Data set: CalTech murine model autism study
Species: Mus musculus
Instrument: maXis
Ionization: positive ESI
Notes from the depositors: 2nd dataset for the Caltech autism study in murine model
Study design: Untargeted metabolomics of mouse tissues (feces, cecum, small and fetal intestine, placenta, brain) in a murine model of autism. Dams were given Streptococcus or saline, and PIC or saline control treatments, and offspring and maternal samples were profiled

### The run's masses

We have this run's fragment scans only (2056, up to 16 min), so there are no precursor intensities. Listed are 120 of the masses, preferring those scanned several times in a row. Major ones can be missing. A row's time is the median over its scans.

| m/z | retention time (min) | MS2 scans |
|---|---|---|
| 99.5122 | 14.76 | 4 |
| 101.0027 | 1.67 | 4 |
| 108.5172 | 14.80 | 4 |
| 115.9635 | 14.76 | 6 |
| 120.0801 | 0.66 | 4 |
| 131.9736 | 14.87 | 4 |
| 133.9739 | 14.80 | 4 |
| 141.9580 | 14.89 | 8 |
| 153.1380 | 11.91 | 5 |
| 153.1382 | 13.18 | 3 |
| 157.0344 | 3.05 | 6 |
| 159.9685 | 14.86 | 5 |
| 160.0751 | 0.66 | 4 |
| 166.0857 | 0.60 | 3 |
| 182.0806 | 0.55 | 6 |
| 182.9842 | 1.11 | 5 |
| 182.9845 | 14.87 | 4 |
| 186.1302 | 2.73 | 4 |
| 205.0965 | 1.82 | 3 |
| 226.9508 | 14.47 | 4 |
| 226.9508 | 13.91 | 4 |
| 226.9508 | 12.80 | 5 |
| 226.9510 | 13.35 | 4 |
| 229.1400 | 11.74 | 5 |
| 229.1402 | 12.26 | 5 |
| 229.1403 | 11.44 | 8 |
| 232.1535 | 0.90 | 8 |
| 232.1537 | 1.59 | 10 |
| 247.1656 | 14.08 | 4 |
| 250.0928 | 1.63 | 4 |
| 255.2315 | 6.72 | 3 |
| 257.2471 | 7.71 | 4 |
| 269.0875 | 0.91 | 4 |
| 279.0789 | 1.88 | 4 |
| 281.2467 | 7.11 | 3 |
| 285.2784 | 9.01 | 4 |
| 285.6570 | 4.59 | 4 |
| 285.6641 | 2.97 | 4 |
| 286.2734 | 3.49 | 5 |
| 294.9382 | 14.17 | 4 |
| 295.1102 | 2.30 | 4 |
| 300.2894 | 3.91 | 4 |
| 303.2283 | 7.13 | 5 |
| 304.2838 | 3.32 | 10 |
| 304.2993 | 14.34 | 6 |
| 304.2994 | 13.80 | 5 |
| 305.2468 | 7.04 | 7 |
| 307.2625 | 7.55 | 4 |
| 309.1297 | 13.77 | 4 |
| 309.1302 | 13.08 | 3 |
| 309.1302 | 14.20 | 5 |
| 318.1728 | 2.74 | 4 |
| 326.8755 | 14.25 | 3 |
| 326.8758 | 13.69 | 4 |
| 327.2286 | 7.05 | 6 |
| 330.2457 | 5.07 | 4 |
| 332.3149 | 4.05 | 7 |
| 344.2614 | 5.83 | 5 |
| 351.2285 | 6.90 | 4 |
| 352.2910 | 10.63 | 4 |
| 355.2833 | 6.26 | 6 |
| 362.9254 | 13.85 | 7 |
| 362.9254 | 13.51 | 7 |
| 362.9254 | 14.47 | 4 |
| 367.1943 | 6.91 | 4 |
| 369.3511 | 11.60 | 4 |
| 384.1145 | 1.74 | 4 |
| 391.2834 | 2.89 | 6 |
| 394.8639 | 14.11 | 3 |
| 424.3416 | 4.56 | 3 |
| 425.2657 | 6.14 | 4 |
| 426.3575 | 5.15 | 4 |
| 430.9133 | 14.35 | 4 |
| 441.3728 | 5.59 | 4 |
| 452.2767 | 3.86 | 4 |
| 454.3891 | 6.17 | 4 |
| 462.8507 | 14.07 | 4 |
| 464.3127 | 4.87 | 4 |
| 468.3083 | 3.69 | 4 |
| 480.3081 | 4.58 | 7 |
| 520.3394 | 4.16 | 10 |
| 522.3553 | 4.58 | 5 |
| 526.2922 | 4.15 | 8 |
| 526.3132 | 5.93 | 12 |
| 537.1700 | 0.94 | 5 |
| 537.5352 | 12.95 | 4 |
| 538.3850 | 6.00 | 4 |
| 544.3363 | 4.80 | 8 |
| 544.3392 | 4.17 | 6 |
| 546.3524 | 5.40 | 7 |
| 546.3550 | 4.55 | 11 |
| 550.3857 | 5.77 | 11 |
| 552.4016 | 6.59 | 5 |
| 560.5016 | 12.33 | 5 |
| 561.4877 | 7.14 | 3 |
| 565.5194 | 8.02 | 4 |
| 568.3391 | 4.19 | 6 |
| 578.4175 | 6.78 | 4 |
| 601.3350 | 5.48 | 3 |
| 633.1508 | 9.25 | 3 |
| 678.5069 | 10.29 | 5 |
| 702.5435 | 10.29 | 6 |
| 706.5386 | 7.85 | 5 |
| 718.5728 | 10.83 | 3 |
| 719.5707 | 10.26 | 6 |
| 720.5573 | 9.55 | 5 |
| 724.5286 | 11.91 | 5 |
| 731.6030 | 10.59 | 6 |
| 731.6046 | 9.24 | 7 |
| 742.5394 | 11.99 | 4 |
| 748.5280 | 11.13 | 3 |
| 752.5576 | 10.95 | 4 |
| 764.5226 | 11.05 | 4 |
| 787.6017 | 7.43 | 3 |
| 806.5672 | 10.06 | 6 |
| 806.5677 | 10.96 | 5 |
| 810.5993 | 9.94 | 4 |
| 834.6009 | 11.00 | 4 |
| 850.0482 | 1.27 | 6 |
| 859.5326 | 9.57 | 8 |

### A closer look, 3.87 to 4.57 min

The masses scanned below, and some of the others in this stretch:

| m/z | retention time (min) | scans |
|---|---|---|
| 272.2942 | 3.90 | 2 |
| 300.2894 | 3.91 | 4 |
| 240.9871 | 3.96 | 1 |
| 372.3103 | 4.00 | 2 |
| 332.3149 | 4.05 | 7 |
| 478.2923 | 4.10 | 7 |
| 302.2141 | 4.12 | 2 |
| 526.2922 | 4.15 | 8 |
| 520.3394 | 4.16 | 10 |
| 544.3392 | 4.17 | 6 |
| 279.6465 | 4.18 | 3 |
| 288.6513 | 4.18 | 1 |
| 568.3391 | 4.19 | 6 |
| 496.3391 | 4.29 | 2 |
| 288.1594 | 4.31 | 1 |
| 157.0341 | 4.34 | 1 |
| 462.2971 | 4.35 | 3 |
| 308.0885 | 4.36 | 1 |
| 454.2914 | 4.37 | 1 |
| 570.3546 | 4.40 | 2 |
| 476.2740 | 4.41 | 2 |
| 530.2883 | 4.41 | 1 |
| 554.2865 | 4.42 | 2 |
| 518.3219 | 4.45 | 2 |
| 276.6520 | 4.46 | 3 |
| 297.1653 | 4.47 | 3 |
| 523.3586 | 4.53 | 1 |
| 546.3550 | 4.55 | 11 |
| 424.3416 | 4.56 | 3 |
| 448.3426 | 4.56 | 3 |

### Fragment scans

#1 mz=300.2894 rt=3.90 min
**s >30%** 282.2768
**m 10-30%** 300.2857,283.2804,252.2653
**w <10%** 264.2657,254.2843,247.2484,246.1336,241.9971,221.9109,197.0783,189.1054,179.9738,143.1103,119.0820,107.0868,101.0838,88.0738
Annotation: Ion C18H38NO2+, likely [M+H]+ of C18H37NO2; structure open.
Peak formulas, by exact mass: 254.2843 C17H36N+ (loss of CH2O2); 282.2768 C18H36NO+ (loss of H2O); 300.2857 precursor

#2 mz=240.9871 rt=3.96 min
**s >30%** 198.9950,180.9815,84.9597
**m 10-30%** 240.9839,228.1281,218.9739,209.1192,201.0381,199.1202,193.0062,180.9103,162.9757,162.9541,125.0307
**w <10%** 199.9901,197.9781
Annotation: Reads as inorganic or metal-containing ion.

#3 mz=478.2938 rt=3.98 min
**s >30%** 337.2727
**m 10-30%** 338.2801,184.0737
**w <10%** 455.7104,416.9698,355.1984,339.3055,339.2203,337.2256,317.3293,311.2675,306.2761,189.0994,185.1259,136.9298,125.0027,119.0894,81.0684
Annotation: Ion formula C23H45NO7P+; adduct and structure open. Class: Glycerophospholipids.
Peak formulas, by exact mass: 306.2761 C20H36NO+; 337.2727 C21H37O3+; 338.2801 C17H41NO3P+

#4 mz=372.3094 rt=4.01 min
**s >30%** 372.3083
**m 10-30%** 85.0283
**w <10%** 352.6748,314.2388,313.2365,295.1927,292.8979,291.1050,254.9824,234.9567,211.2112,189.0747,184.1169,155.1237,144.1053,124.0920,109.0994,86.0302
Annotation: Ion formula C21H42NO4+; adduct and structure open. Class: Fatty Acyls.
Peak formulas, by exact mass: 85.0283 C4H5O2+; 313.2365 C18H33O4+ (loss of C3H9N); 372.3083 precursor

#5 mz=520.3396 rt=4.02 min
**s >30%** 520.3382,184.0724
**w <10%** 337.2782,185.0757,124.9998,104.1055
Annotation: Fragments are those of a lysophosphatidylcholine. Mass fits LPC 18:2, C26H50NO7P, as [M+H]+.
Peak formulas, by exact mass: 124.9998 C2H6O4P+; 184.0724 C5H15NO4P+

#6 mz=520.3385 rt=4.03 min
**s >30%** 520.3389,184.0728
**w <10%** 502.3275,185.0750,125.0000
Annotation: Likely the lipid LPC 18:2 (C26H50NO7P, [M+H]+).
Peak formulas, by exact mass: 125.0000 C2H6O4P+; 184.0728 C5H15NO4P+; 520.3389 precursor

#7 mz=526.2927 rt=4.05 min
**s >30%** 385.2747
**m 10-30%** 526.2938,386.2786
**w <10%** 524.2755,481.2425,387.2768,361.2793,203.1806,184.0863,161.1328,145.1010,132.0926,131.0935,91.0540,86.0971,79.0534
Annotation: Level 3: LPE 22:6 | C27H44NO7P | [M+H]+.

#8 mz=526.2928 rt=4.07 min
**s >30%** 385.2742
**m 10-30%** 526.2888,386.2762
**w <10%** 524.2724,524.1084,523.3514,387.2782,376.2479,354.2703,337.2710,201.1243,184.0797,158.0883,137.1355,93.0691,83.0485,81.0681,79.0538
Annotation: lysophosphatidylethanolamine; LPE 22:6; C27H44NO7P; [M+H]+. The chain is known only by its carbons and double bonds.
Peak formulas, by exact mass: 385.2742 C25H37O3+; 526.2888 precursor

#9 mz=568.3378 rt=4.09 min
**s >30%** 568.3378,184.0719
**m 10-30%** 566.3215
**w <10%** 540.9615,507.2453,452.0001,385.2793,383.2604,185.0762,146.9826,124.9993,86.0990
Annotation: Ion formula C30H51NO7P+; adduct and structure open. Class: Glycerophospholipids.
Peak formulas, by exact mass: 146.9826 C4H4O4P+; 184.0719 C5H15NO4P+; 568.3378 precursor

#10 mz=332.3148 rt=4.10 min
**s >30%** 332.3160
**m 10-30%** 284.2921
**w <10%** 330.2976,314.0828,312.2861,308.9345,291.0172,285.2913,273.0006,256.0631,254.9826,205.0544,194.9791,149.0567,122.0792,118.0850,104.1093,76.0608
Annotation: Ion formula probably C19H42NO3+.
Peak formulas, by exact mass: 118.0850 C5H12NO2+; 284.2921 C18H38NO+ (loss of CH4O2); 332.3160 precursor

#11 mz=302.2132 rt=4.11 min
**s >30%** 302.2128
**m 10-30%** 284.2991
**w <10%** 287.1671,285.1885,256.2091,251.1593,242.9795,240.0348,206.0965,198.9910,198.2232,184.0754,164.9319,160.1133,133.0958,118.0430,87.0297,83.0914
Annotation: Small ions: 133.0958 C5H13N2O2+. Formula: undetermined. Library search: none.

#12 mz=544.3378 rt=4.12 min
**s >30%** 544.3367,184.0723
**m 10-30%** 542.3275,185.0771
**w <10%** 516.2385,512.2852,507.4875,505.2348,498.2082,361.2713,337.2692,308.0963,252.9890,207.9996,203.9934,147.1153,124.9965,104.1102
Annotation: Tentatively the lipid LPC 20:4 (C28H50NO7P, [M+H]+). This scan alone may not settle the call.
Peak formulas, by exact mass: 147.1153 C11H15+; 184.0723 C5H15NO4P+; 361.2713 C23H37O3+; 544.3367 precursor

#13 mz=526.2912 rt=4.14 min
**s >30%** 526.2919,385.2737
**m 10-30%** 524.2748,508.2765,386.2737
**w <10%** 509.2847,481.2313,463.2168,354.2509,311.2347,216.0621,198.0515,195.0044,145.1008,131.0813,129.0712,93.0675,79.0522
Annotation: Ion formula C27H45NO7P+; adduct and structure open. Class: Glycerophospholipids.
Peak formulas, by exact mass: 145.1008 C11H13+; 195.0044 C5H8O6P+; 198.0515 C5H13NO5P+; 216.0621 C5H15NO6P+; 385.2737 C25H37O3+; 481.2313 C25H38O7P+ (loss of C2H7N); 509.2847 C27H44NO6P+•; 526.2919 precursor

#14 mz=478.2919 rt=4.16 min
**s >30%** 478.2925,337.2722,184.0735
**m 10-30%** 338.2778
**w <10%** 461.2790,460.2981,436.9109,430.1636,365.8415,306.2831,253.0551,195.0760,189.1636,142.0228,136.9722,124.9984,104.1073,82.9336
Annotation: Ion formula probably C23H45NO7P+. Class: Glycerophospholipids.
Peak formulas, by exact mass: 104.1073 C5H14NO+; 124.9984 C2H6O4P+; 184.0735 C5H15NO4P+; 189.1636 C14H21+; 195.0760 C7H16O4P+; 337.2722 C21H37O3+; 478.2925 precursor

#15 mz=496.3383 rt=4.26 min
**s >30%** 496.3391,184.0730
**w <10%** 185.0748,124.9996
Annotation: Ion formula C24H51NO7P+; adduct and structure open. Class: Glycerophospholipids.
Peak formulas, by exact mass: 124.9996 C2H6O4P+; 184.0730 C5H15NO4P+; 496.3391 precursor

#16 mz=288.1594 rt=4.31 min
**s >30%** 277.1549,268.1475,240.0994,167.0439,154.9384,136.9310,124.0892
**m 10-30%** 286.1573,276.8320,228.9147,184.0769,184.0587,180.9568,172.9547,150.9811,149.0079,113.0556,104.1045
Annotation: Ion formula probably C17H22NO3+. This scan alone may not settle the call. Much of the strong signal is not assigned to this ion.

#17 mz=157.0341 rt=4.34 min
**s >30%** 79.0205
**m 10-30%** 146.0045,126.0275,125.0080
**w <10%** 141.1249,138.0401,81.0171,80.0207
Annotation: Ion formula probably C4H13O2S2+. This scan alone may not settle the call.
Peak formulas, by exact mass: 79.0205 C2H7OS+ (loss of C2H6OS); 125.0080 C3H9OS2+ (loss of CH4O)

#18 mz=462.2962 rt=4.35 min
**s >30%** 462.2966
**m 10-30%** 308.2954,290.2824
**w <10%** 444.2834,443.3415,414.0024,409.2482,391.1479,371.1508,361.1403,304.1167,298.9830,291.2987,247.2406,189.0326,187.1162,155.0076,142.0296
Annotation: Ion formula probably C23H45NO6P+. This spectrum alone may not be enough to confirm it.

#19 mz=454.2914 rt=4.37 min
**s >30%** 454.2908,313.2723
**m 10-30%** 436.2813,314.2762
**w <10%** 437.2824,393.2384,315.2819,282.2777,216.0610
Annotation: Lipid: LPE 16:0 (C21H44NO7P, [M+H]+).
Peak formulas, by exact mass: 282.2777 C18H36NO+; 313.2723 C19H37O3+; 393.2384 C19H38O6P+ (loss of C2H7NO); 436.2813 C21H43NO6P+ (loss of H2O); 454.2908 precursor

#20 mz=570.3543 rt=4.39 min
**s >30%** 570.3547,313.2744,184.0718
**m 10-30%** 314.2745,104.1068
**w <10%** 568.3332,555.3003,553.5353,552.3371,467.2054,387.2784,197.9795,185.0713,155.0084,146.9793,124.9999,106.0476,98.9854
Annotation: Ion C30H53NO7P+, likely [M+H]+ of C30H52NO7P; structure open. Class: Glycerophospholipids.
Peak formulas, by exact mass: 104.1068 C5H14NO+; 124.9999 C2H6O4P+; 184.0718 C5H15NO4P+; 197.9795 C3H5NO7P+; 313.2744 C22H35N+•; 570.3547 precursor

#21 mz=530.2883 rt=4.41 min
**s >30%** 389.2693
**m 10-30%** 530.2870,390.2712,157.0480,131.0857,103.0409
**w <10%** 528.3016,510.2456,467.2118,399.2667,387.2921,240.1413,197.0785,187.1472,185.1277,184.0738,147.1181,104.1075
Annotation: Ion formula probably C26H45NO8P+. This scan alone may not settle the call.
Peak formulas, by exact mass: 103.0409 C7H5N+•; 104.1075 C5H14NO+; 131.0857 C10H11+; 157.0480 C7H9O4+; 187.1472 C14H19+; 530.2870 precursor

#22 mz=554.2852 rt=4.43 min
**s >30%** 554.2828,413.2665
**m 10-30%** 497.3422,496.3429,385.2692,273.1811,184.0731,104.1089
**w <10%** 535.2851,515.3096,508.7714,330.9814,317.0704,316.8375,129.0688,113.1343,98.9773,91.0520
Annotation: Neutral losses: C2H8NO4P to 413.2665. Small ions: 129.0688 C10H9+. Formula: undetermined. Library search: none.

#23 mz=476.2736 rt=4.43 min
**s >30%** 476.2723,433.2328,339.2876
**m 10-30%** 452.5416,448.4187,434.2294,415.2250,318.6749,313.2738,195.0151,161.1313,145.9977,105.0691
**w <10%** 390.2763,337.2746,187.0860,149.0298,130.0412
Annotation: Appears at about the same time as scan 19, and together they fit one molecule, C21H44NO7P, as [M+H]+ there and [M+Na]+ here. Tentatively the lipid LPE 16:0 (C21H44NO7P, [M+Na]+).

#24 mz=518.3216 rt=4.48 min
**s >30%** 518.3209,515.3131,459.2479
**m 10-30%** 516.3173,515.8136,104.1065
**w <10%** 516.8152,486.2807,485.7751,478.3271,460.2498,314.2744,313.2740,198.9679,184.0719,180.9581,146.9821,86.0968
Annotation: Likely the lipid LPC 16:0 (C24H50NO7P, [M+Na]+).

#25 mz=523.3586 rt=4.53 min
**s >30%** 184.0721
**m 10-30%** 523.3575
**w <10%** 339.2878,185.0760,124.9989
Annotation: Ion formula C26H53NO7P+; adduct and structure open. Class: Glycerophospholipids. The selected precursor is its M+1 isotope peak.

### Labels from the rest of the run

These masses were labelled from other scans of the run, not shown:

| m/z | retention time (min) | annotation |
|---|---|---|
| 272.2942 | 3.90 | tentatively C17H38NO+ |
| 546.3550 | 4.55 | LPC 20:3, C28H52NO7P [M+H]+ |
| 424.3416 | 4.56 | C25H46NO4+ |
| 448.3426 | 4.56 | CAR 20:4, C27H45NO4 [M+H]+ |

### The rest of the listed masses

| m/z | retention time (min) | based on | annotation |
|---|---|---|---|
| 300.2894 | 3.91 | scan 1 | probably C18H37NO2 [M+H]+ |
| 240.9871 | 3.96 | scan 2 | probably an inorganic or metal-containing ion |
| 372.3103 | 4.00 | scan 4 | C21H42NO4+ |
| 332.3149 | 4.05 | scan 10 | tentatively C19H42NO3+ |
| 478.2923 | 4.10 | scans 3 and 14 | C23H45NO7P+ |
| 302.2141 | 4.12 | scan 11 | unknown |
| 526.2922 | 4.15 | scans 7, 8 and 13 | LPE 22:6, C27H44NO7P [M+H]+ |
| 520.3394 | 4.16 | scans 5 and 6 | LPC 18:2, C26H50NO7P [M+H]+ |
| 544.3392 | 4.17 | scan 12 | tentatively LPC 20:4, C28H50NO7P [M+H]+ |
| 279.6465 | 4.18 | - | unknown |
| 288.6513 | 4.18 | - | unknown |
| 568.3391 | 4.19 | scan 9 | C30H51NO7P+ |
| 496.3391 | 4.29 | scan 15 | C24H51NO7P+ |
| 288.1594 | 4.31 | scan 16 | tentatively C17H22NO3+ (the spectrum may be mixed) |
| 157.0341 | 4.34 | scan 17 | tentatively C4H13O2S2+ |
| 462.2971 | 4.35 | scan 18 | tentatively C23H45NO6P+ |
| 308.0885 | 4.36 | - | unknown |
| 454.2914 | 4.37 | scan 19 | LPE 16:0, C21H44NO7P [M+H]+ |
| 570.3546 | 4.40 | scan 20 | probably C30H52NO7P [M+H]+ |
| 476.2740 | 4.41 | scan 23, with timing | probably [M+Na]+ of the molecule that gives 454.2914 (LPE 16:0) |
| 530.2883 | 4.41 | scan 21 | tentatively C26H45NO8P+ |
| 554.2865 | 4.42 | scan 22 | unknown |
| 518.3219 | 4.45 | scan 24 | likely LPC 16:0, C24H50NO7P [M+Na]+ |
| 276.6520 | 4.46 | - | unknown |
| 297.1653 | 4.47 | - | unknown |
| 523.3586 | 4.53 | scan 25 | perhaps an isotope peak of C26H53NO7P+ |

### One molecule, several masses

- At 4.37 min, 2 masses probably come from one molecule, LPE 16:0 (C21H44NO7P): 454.2914 [M+H]+ and 476.2740 [M+Na]+.